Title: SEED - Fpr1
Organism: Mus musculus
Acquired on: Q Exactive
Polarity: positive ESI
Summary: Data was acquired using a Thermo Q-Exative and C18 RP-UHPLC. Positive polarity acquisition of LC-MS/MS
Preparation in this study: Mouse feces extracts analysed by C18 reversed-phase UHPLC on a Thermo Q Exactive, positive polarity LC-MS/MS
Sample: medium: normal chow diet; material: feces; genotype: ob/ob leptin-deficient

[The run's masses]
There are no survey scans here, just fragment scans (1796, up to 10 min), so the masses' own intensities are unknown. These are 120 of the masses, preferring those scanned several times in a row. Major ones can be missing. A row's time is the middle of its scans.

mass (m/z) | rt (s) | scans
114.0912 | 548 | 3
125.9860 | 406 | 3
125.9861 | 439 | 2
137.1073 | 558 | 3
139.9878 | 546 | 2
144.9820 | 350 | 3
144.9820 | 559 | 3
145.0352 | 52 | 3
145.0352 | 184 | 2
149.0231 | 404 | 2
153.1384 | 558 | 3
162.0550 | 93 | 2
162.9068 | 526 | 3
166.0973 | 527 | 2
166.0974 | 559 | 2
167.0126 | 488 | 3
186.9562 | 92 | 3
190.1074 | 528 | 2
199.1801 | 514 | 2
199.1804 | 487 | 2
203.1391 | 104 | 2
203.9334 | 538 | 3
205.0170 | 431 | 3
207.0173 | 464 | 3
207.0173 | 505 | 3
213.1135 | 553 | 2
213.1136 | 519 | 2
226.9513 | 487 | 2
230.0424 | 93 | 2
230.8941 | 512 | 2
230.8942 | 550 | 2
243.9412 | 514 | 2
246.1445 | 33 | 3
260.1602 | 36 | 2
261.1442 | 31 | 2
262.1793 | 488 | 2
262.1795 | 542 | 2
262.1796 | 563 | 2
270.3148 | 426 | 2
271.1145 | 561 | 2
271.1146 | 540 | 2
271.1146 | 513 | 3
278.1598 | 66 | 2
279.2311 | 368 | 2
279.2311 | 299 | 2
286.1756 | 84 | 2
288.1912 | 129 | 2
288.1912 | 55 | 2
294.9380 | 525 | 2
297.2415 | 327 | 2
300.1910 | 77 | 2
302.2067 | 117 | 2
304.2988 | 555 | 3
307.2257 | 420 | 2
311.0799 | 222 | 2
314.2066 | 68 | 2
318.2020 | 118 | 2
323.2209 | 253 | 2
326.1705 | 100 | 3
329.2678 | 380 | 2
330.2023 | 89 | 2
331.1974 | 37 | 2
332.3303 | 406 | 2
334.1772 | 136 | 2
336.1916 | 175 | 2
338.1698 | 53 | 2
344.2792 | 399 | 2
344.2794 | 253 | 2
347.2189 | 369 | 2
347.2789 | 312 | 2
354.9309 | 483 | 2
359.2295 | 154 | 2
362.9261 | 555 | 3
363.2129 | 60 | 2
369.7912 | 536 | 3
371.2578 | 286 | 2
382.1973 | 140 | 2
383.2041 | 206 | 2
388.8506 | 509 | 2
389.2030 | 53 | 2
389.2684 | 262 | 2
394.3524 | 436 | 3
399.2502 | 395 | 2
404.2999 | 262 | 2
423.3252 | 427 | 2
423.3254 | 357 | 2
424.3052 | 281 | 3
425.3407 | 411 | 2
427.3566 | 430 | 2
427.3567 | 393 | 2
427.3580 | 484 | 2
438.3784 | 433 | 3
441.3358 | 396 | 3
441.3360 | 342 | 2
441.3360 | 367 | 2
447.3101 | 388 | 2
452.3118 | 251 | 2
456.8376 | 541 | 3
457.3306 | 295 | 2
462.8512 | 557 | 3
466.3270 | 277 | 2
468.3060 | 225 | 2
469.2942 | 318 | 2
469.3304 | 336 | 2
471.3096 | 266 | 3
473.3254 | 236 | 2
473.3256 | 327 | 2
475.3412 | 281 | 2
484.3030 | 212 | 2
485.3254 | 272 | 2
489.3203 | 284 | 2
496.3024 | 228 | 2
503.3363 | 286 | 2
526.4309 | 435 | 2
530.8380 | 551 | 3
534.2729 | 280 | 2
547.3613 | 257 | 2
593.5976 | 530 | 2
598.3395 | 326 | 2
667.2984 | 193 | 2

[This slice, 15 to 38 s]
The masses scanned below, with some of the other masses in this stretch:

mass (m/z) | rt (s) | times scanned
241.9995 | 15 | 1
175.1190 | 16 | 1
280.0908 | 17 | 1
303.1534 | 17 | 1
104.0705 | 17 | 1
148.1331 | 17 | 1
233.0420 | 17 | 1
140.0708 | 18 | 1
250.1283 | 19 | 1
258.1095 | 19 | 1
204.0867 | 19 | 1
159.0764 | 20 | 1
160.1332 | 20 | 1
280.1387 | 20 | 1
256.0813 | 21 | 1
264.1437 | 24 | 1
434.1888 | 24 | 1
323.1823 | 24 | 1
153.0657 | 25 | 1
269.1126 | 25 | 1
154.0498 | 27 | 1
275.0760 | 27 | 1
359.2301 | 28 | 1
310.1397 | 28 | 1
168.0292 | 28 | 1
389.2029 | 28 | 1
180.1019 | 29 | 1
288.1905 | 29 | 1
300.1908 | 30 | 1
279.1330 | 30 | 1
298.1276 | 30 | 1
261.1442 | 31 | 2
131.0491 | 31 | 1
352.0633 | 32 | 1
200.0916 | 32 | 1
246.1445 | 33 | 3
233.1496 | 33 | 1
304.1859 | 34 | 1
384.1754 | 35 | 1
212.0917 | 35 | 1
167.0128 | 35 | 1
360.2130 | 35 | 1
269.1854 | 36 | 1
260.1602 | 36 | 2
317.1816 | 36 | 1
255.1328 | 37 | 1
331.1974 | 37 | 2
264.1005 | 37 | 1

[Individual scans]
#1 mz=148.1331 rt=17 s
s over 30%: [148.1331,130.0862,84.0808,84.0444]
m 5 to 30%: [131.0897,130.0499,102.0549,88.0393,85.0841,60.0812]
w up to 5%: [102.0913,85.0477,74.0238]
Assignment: Composition C7H18NO2+; not identified further. Possibly formed in the source.

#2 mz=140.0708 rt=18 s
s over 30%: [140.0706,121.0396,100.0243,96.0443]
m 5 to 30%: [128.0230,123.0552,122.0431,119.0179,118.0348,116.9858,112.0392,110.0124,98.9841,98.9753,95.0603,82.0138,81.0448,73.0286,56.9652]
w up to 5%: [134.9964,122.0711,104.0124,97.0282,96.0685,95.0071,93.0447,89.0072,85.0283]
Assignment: Tentative composition C7H10NO2+. The call may need more than this one scan.

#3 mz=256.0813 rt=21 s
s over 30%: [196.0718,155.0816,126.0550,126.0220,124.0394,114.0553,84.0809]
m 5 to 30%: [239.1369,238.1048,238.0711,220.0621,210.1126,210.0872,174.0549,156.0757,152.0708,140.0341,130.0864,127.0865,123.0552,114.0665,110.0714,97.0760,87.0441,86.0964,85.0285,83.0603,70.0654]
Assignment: Losses from the precursor: H2O to 238.0711, C5H8O4 to 124.0394. Low-mass fragments fit 152.0708 C8H10NO2+, 140.0341 C6H6NO3+, 130.0864 C6H12NO2+, 114.0553 C5H8NO2+, 97.0760 C5H9N2+, 87.0441 C4H7O2+, 86.0964 C5H12N+, 85.0285 C4H5O2+, 84.0809 C5H10N+, 83.0603 C4H7N2+, 70.0654 C4H8N+. Possible markers: 84.0809 (lysine or pipecolate immonium), 70.0654 (proline immonium).

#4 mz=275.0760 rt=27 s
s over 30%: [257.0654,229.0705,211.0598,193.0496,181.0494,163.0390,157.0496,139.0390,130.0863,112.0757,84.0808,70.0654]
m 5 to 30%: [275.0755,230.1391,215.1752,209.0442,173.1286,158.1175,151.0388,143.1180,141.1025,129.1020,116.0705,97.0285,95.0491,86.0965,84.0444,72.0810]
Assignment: Tentatively Deoxyinosine, O=c1[nH]cnc2c1ncn2C1CC(O)C(CO)O1 (C10H12N4O4, [M+Na]+). This scan alone may not settle the call.
Structure candidates for C10H12N4O4 [M+Na]+, most likely first:
  Deoxyinosine, O=c1[nH]cnc2c1ncn2C1CC(O)C(CO)O1, p=59%
  something else, p=41%
Assigned peaks:
  70.0654 C4H8N+
  72.0810 C4H10N+
  84.0444 C4H6NO+
  84.0808 C5H10N+
  95.0491 C6H7O+
  97.0285 C5H5O2+
  112.0757 C6H10NO+
  116.0705 C5H10NO2+
  139.0390 C7H7O3+
  151.0388 C8H7O3+
  157.0496 C7H9O4+
  211.0598 C9H8N4NaO+ (CH2O2 + H2O lost)
  229.0705 C9H10N4NaO2+ (CH2O2 lost)
  257.0654 C10H10N4NaO3+ (H2O lost)
  275.0755 precursor

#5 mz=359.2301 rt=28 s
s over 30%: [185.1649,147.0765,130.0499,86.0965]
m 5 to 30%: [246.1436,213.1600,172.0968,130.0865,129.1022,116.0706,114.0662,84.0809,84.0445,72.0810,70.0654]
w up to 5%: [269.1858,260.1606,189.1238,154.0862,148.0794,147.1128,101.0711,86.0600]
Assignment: Likely formula C16H30N4O5 ([M+H]+, ion C16H31N4O5+).
Structure candidates for C16H30N4O5 [M+H]+, most likely first:
  Val-Leu-Gln, CC(C)CC(NC(=O)C(N)C(C)C)C(=O)NC(CCC(N)=O)C(=O)O, p=21%
  Val-Ile-Gln, CCC(C)C(NC(=O)C(N)C(C)C)C(=O)NC(CCC(N)=O)C(=O)O, p=12%
  something else, p=67%
Assigned peaks:
  70.0654 C4H8N+
  72.0810 C4H10N+
  84.0445 C4H6NO+
  84.0809 C5H10N+
  86.0965 C5H12N+
  101.0711 C4H9N2O+
  114.0662 C4H8N3O+
  116.0706 C5H10NO2+
  129.1022 C6H13N2O+
  130.0499 C5H8NO3+
  130.0865 C6H12NO2+
  147.0765 C5H11N2O3+
  147.1128 C6H15N2O2+
  154.0862 C8H12NO2+
  172.0968 C8H14NO3+
  185.1649 C10H21N2O+
  213.1600 C11H21N2O2+
  246.1436 C10H20N3O4+
  269.1858 C14H25N2O3+ (C2H6N2O2 lost)

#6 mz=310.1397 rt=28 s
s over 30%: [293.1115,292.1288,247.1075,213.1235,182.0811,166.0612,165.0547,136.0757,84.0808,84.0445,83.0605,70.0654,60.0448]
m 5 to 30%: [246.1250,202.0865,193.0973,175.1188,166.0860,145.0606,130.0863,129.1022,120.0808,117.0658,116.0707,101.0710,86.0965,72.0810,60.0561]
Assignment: Tentatively Gln-Tyr, NC(=O)CCC(N)C(=O)NC(Cc1ccc(O)cc1)C(=O)O or a related isomer (C14H19N3O5, [M+H]+).
Assigned peaks:
  60.0448 C2H6NO+
  70.0654 C4H8N+
  72.0810 C4H10N+
  83.0605 C4H7N2+
  84.0445 C4H6NO+
  84.0808 C5H10N+
  86.0965 C5H12N+
  101.0710 C4H9N2O+
  116.0707 C5H10NO2+
  117.0658 C4H9N2O2+
  120.0808 C8H10N+
  129.1022 C6H13N2O+
  130.0863 C6H12NO2+
  136.0757 C8H10NO+
  145.0606 C5H9N2O3+
  165.0547 C9H9O3+
  166.0612 C7H8N3O2+
  166.0860 C9H12NO2+
  182.0811 C9H12NO3+
  193.0973 C10H13N2O2+
  202.0865 C12H12NO2+
  213.1235 C10H17N2O3+ (C4H3NO2 lost)
  246.1250 C13H16N3O2+ (CH2O2 + H2O lost)
  247.1075 C13H15N2O3+ (CH5NO2 lost)
  292.1288 C14H18N3O4+ (H2O lost)
  293.1115 C14H17N2O5+ (NH3 lost)

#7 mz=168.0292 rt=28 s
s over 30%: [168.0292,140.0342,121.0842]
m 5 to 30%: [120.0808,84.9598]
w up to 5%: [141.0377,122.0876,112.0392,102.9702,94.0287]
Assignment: Likely 2,6-Pyridinedicarboxylic acid, O=C(O)c1cccc(C(=O)O)n1 (C7H5NO4, [M+H]+). Class: Pyridines and derivatives.
Structure candidates for C7H5NO4 [M+H]+, most likely first:
  2,6-Pyridinedicarboxylic acid, O=C(O)c1cccc(C(=O)O)n1, p=72%
  something else, p=28%
Assigned peaks:
  94.0287 C5H4NO+ (C2H2O3 lost)
  112.0392 C5H6NO2+ (C2O2 lost)
  140.0342 C6H6NO3+ (CO lost)
  168.0292 precursor

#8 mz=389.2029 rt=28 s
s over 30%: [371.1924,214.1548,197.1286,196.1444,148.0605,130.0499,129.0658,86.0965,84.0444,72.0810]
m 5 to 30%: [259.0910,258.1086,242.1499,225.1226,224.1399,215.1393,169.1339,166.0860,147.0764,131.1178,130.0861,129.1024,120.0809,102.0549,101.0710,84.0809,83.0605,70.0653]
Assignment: Tentatively Gln-Leu-Glu, CC(C)CC(NC(=O)C(N)CCC(N)=O)C(=O)NC(CCC(=O)O)C(=O)O or a related isomer (C16H28N4O7, [M+H]+).
Structure candidates for C16H28N4O7 [M+H]+, most likely first:
  Gln-Leu-Glu, CC(C)CC(NC(=O)C(N)CCC(N)=O)C(=O)NC(CCC(=O)O)C(=O)O, p=41%
  Gln-Ile-Glu, CCC(C)C(NC(=O)C(N)CCC(N)=O)C(=O)NC(CCC(=O)O)C(=O)O, p=4%
  something else, p=55%
Assigned peaks:
  70.0653 C4H8N+
  72.0810 C4H10N+
  83.0605 C4H7N2+
  84.0444 C4H6NO+
  84.0809 C5H10N+
  86.0965 C5H12N+
  101.0710 C4H9N2O+
  102.0549 C4H8NO2+
  120.0809 C8H10N+
  129.0658 C5H9N2O2+
  129.1024 C6H13N2O+
  130.0499 C5H8NO3+
  130.0861 C6H12NO2+
  131.1178 C6H15N2O+
  147.0764 C5H11N2O3+
  148.0605 C5H10NO4+
  166.0860 C9H12NO2+
  169.1339 C9H17N2O+
  196.1444 C10H18N3O+
  197.1286 C10H17N2O2+
  214.1548 C10H20N3O2+
  215.1393 C10H19N2O3+
  224.1399 C11H18N3O2+
  225.1226 C11H17N2O3+
  242.1499 C11H20N3O3+
  258.1086 C10H16N3O5+
  259.0910 C10H15N2O6+
  371.1924 C16H27N4O6+ (H2O lost)

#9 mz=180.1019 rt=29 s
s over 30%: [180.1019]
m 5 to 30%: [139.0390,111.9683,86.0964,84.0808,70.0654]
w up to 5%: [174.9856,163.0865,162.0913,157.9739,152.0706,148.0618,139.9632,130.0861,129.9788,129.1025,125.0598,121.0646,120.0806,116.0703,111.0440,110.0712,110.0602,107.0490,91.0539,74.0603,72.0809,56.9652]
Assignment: Likely formula C10H13NO2 ([M+H]+, ion C10H14NO2+).

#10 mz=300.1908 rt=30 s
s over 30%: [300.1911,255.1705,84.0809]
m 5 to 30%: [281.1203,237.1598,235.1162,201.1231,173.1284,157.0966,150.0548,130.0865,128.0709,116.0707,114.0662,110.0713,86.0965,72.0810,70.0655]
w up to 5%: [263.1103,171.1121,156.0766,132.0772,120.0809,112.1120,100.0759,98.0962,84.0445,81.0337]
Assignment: Tentative composition C14H26N3O4+. Another ion of the same compound would help confirm this.
Assigned peaks:
  70.0655 C4H8N+
  72.0810 C4H10N+
  81.0337 C5H5O+
  84.0445 C4H6NO+
  84.0809 C5H10N+
  86.0965 C5H12N+
  98.0962 C6H12N+
  100.0759 C5H10NO+
  110.0713 C5H8N3+
  112.1120 C7H14N+
  114.0662 C4H8N3O+
  120.0809 C8H10N+
  128.0709 C6H10NO2+
  130.0865 C6H12NO2+
  132.0772 C4H10N3O2+
  150.0548 C8H8NO2+
  156.0766 C6H10N3O2+
  157.0966 C7H13N2O2+
  171.1121 C8H15N2O2+
  173.1284 C8H17N2O2+
  201.1231 C9H17N2O3+ (C5H9NO lost)
  237.1598 C13H21N2O2+ (CH5NO2 lost)
  255.1705 C13H23N2O3+ (CH3NO lost)
  300.1911 precursor

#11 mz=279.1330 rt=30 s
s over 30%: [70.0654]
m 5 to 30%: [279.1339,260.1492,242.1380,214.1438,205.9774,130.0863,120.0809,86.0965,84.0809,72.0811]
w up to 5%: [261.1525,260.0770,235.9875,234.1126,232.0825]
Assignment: Likely formula C14H18N2O4 ([M+H]+, ion C14H19N2O4+). This scan alone may not settle the call.
Structure candidates for C14H18N2O4 [M+H]+, most likely first:
  NC(Cc1ccccc1)C(=O)N1CC(O)CC1C(=O)O, p=35%
  something else, p=65%
Assigned peaks:
  70.0654 C4H8N+
  72.0811 C4H10N+
  84.0809 C5H10N+
  86.0965 C5H12N+
  120.0809 C8H10N+
  130.0863 C6H12NO2+
  234.1126 C13H16NO3+ (CH3NO lost)
  279.1339 precursor

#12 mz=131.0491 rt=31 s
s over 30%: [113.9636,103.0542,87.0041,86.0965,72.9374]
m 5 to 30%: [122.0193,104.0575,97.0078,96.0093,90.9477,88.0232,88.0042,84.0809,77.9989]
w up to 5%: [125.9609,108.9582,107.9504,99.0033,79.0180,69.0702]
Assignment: Losses from the precursor: CO to 103.0542. Low-mass fragments fit 103.0542 C8H7+, 84.0809 C5H10N+.

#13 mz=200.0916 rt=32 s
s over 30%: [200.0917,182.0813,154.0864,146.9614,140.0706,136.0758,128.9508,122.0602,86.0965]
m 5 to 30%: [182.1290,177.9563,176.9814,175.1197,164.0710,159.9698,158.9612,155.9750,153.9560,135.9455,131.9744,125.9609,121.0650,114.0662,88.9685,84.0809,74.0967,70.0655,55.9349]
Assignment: Likely formula C9H13NO4 ([M+H]+, ion C9H14NO4+).
Assigned peaks:
  70.0655 C4H8N+
  84.0809 C5H10N+
  86.0965 C5H12N+
  121.0650 C8H9O+ (CH5NO3 lost)
  122.0602 C7H8NO+ (C2H6O3 lost)
  136.0758 C8H10NO+ (CH2O2 + H2O lost)
  140.0706 C7H10NO2+ (C2H4O2 lost)
  154.0864 C8H12NO2+ (CH2O2 lost)
  164.0710 C9H10NO2+ (2 H2O lost)
  182.0813 C9H12NO3+ (H2O lost)
  200.0917 precursor

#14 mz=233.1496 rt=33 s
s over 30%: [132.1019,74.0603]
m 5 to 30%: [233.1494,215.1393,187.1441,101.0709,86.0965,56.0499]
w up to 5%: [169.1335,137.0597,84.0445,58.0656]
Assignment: Likely formula C10H20N2O4 ([M+H]+, ion C10H21N2O4+).
Assigned peaks:
  56.0499 C3H6N+
  74.0603 C3H8NO+
  86.0965 C5H12N+
  101.0709 C4H9N2O+
  132.1019 C6H14NO2+
  187.1441 C9H19N2O2+ (CH2O2 lost)
  215.1393 C10H19N2O3+ (H2O lost)
  233.1494 precursor

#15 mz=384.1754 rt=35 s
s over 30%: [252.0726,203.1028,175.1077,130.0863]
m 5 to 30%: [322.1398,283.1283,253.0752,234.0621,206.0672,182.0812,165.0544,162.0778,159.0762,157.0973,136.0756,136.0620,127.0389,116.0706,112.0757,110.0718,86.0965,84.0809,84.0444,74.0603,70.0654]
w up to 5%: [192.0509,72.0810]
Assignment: Tentatively Thr-Thr-Tyr, CC(O)C(N)C(=O)NC(C(=O)NC(Cc1ccc(O)cc1)C(=O)O)C(C)O or a related isomer (C17H25N3O7, [M+H]+).
Structure candidates for C17H25N3O7 [M+H]+, most likely first:
  Thr-Thr-Tyr, CC(O)C(N)C(=O)NC(C(=O)NC(Cc1ccc(O)cc1)C(=O)O)C(C)O, p=35%
  something else, p=65%
Assigned peaks:
  70.0654 C4H8N+
  72.0810 C4H10N+
  74.0603 C3H8NO+
  84.0444 C4H6NO+
  84.0809 C5H10N+
  86.0965 C5H12N+
  110.0718 C5H8N3+
  112.0757 C6H10NO+
  116.0706 C5H10NO2+
  127.0389 C6H7O3+
  130.0863 C6H12NO2+
  136.0756 C8H10NO+
  157.0973 C7H13N2O2+
  159.0762 C6H11N2O3+
  165.0544 C9H9O3+
  175.1077 C7H15N2O3+
  182.0812 C9H12NO3+
  192.0509 C6H10NO6+
  203.1028 C8H15N2O4+
  234.0621 C8H12NO7+
  252.0726 C11H12N2O5+•
  283.1283 C13H19N2O5+
  322.1398 C15H20N3O5+ (C2H6O2 lost)

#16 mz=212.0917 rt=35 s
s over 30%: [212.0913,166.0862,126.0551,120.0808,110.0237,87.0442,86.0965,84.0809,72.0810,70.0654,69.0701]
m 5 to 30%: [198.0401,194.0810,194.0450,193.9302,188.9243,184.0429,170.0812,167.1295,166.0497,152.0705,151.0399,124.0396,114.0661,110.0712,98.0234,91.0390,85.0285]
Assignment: Tentative formulas, best first: C10H14NO4+ 0.89. The first would be C10H13NO4 as [M+H]+. Under C10H14NO4+: assigned product ions: 194.0810 C10H12NO3+, 170.0812 C8H12NO3+, 166.0862 C9H12NO2+, 166.0497 C8H8NO3+, 152.0705 C8H10NO2+, 151.0399 C8H7O3+, 126.0551 C6H8NO2+, 124.0396 C6H6NO2+, 120.0808 C8H10N+, 110.0237 C5H4NO2+, 98.0234 C4H4NO2+, 91.0390 C3H7O3+, 87.0442 C4H7O2+, 85.0285 C4H5O2+, 84.0809 C5H10N+, 72.0810 C4H10N+, 70.0654 C4H8N+, 69.0701 C5H9+. Losses from the precursor: H2O to 194.0810, C2H2O to 170.0812, CH2O2 to 166.0862, C2H6O to 166.0497.

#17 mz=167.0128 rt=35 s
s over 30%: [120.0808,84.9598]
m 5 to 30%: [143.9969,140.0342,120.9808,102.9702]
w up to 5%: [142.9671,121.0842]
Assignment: Likely calcium adduct ion: CaC5H7N2O2+.

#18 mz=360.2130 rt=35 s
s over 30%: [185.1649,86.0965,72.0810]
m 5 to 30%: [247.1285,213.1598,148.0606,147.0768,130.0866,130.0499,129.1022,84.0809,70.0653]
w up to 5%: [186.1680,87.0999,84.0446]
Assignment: Likely formula C16H29N3O6 ([M+H]+, ion C16H30N3O6+). Class: Polypeptides.
Structure candidates for C16H29N3O6 [M+H]+, most likely first:
  Leu-Val-Glu, CC(C)CC(N)C(=O)NC(C(=O)NC(CCC(=O)O)C(=O)O)C(C)C, p=18%
  Ile-Val-Glu, CCC(C)C(N)C(=O)NC(C(=O)NC(CCC(=O)O)C(=O)O)C(C)C, p=9%
  Val-Leu-Glu, CC(C)CC(NC(=O)C(N)C(C)C)C(=O)NC(CCC(=O)O)C(=O)O, p=4%
  something else, p=69%
Assigned peaks:
  70.0653 C4H8N+
  72.0810 C4H10N+
  84.0809 C5H10N+
  86.0965 C5H12N+
  129.1022 C6H13N2O+
  130.0499 C5H8NO3+
  130.0866 C6H12NO2+
  147.0768 C5H11N2O3+
  148.0606 C5H10NO4+
  185.1649 C10H21N2O+
  213.1598 C11H21N2O2+
  247.1285 C10H19N2O5+

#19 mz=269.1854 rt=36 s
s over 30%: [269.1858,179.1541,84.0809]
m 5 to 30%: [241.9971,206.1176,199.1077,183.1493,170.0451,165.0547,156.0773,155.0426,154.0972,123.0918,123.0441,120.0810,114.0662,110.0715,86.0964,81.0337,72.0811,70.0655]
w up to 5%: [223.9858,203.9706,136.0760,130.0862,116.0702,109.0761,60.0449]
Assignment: Tentative formulas, best first: C14H25N2O3+ 0.27. Low-mass fragments fit 136.0760 C8H10NO+, 123.0918 C7H11N2+, 120.0810 C8H10N+, 116.0702 C5H10NO2+, 109.0761 C6H9N2+, 86.0964 C5H12N+, 84.0809 C5H10N+, 81.0337 C5H5O+, 72.0811 C4H10N+, 70.0655 C4H8N+, 60.0449 C2H6NO+. Possible markers: 120.0810 (phenylalanine immonium), 86.0964 (leucine or isoleucine immonium), 84.0809 (lysine or pipecolate immonium).

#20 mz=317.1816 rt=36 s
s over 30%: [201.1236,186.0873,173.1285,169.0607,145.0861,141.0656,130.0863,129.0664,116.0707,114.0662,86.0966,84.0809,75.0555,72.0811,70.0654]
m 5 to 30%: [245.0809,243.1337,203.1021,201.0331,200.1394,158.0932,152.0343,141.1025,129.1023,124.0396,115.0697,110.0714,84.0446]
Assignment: Likely formula C13H24N4O5 ([M+H]+, ion C13H25N4O5+).
Assigned peaks:
  70.0654 C4H8N+
  72.0811 C4H10N+
  75.0555 C2H7N2O+
  84.0446 C4H6NO+
  84.0809 C5H10N+
  86.0966 C5H12N+
  110.0714 C5H8N3+
  114.0662 C4H8N3O+
  116.0707 C5H10NO2+
  124.0396 C6H6NO2+
  129.0664 C5H9N2O2+
  129.1023 C6H13N2O+
  130.0863 C6H12NO2+
  141.0656 C6H9N2O2+
  141.1025 C7H13N2O+
  145.0861 C7H13O3+
  152.0343 C7H6NO3+
  158.0932 C6H12N3O2+
  169.0607 C7H9N2O3+
  173.1285 C8H17N2O2+
  186.0873 C7H12N3O3+
  200.1394 C9H18N3O2+
  201.1236 C9H17N2O3+
  203.1021 C8H15N2O4+
  243.1337 C11H19N2O4+ (C2H6N2O lost)

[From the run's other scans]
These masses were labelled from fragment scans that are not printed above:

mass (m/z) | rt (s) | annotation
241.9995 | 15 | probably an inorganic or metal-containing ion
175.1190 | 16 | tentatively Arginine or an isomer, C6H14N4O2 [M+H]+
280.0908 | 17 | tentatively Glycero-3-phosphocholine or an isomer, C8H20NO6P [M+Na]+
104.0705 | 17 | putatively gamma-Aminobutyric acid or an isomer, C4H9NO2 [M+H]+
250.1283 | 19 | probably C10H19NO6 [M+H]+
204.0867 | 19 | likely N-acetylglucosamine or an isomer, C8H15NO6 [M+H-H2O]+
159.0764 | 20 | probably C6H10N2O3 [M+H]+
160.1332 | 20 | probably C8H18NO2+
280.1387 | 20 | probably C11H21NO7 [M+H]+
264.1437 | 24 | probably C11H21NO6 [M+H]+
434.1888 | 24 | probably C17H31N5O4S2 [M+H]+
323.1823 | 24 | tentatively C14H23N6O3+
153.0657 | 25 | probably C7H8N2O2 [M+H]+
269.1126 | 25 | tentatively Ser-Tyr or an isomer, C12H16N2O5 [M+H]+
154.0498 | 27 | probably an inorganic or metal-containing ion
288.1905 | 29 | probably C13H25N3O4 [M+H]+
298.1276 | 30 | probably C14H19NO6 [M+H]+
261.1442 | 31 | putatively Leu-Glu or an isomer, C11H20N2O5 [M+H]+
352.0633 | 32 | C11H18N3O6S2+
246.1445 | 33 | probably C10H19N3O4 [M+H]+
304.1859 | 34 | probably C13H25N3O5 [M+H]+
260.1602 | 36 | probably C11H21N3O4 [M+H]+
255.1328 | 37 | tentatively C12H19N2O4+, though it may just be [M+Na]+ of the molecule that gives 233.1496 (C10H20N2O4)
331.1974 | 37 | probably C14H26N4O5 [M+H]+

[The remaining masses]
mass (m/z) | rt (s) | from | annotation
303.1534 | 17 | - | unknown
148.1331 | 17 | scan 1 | probably C7H18NO2+
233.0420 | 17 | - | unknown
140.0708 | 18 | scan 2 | tentatively C7H10NO2+
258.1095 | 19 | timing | probably [M+H]+ of the molecule that gives 280.0908 (tentatively Glycero-3-phosphocholine or an isomer)
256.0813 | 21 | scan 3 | unknown
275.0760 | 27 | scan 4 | tentatively Deoxyinosine, C10H12N4O4 [M+Na]+
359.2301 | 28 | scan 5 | probably C16H30N4O5 [M+H]+
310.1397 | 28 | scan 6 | tentatively Gln-Tyr or an isomer, C14H19N3O5 [M+H]+
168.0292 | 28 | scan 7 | likely 2,6-Pyridinedicarboxylic acid, C7H5NO4 [M+H]+
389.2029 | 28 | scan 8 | tentatively Gln-Leu-Glu or an isomer, C16H28N4O7 [M+H]+
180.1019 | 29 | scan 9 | probably C10H13NO2 [M+H]+
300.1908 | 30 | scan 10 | tentatively C14H26N3O4+
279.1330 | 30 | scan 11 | probably C14H18N2O4 [M+H]+
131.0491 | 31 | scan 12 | unknown
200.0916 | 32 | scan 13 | probably C9H13NO4 [M+H]+
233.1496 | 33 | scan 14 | probably C10H20N2O4 [M+H]+
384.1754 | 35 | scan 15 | tentatively Thr-Thr-Tyr or an isomer, C17H25N3O7 [M+H]+
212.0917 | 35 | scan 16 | unknown
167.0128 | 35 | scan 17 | probably a calcium adduct ion
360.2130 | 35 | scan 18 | probably C16H29N3O6 [M+H]+
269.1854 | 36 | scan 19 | unknown
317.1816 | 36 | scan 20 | probably C13H24N4O5 [M+H]+
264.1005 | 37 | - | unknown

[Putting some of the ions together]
- At 17 s, 2 masses probably come from one molecule, tentatively Glycero-3-phosphocholine or an isomer (C8H20NO6P): 280.0908 [M+Na]+ and 258.1095 [M+H]+.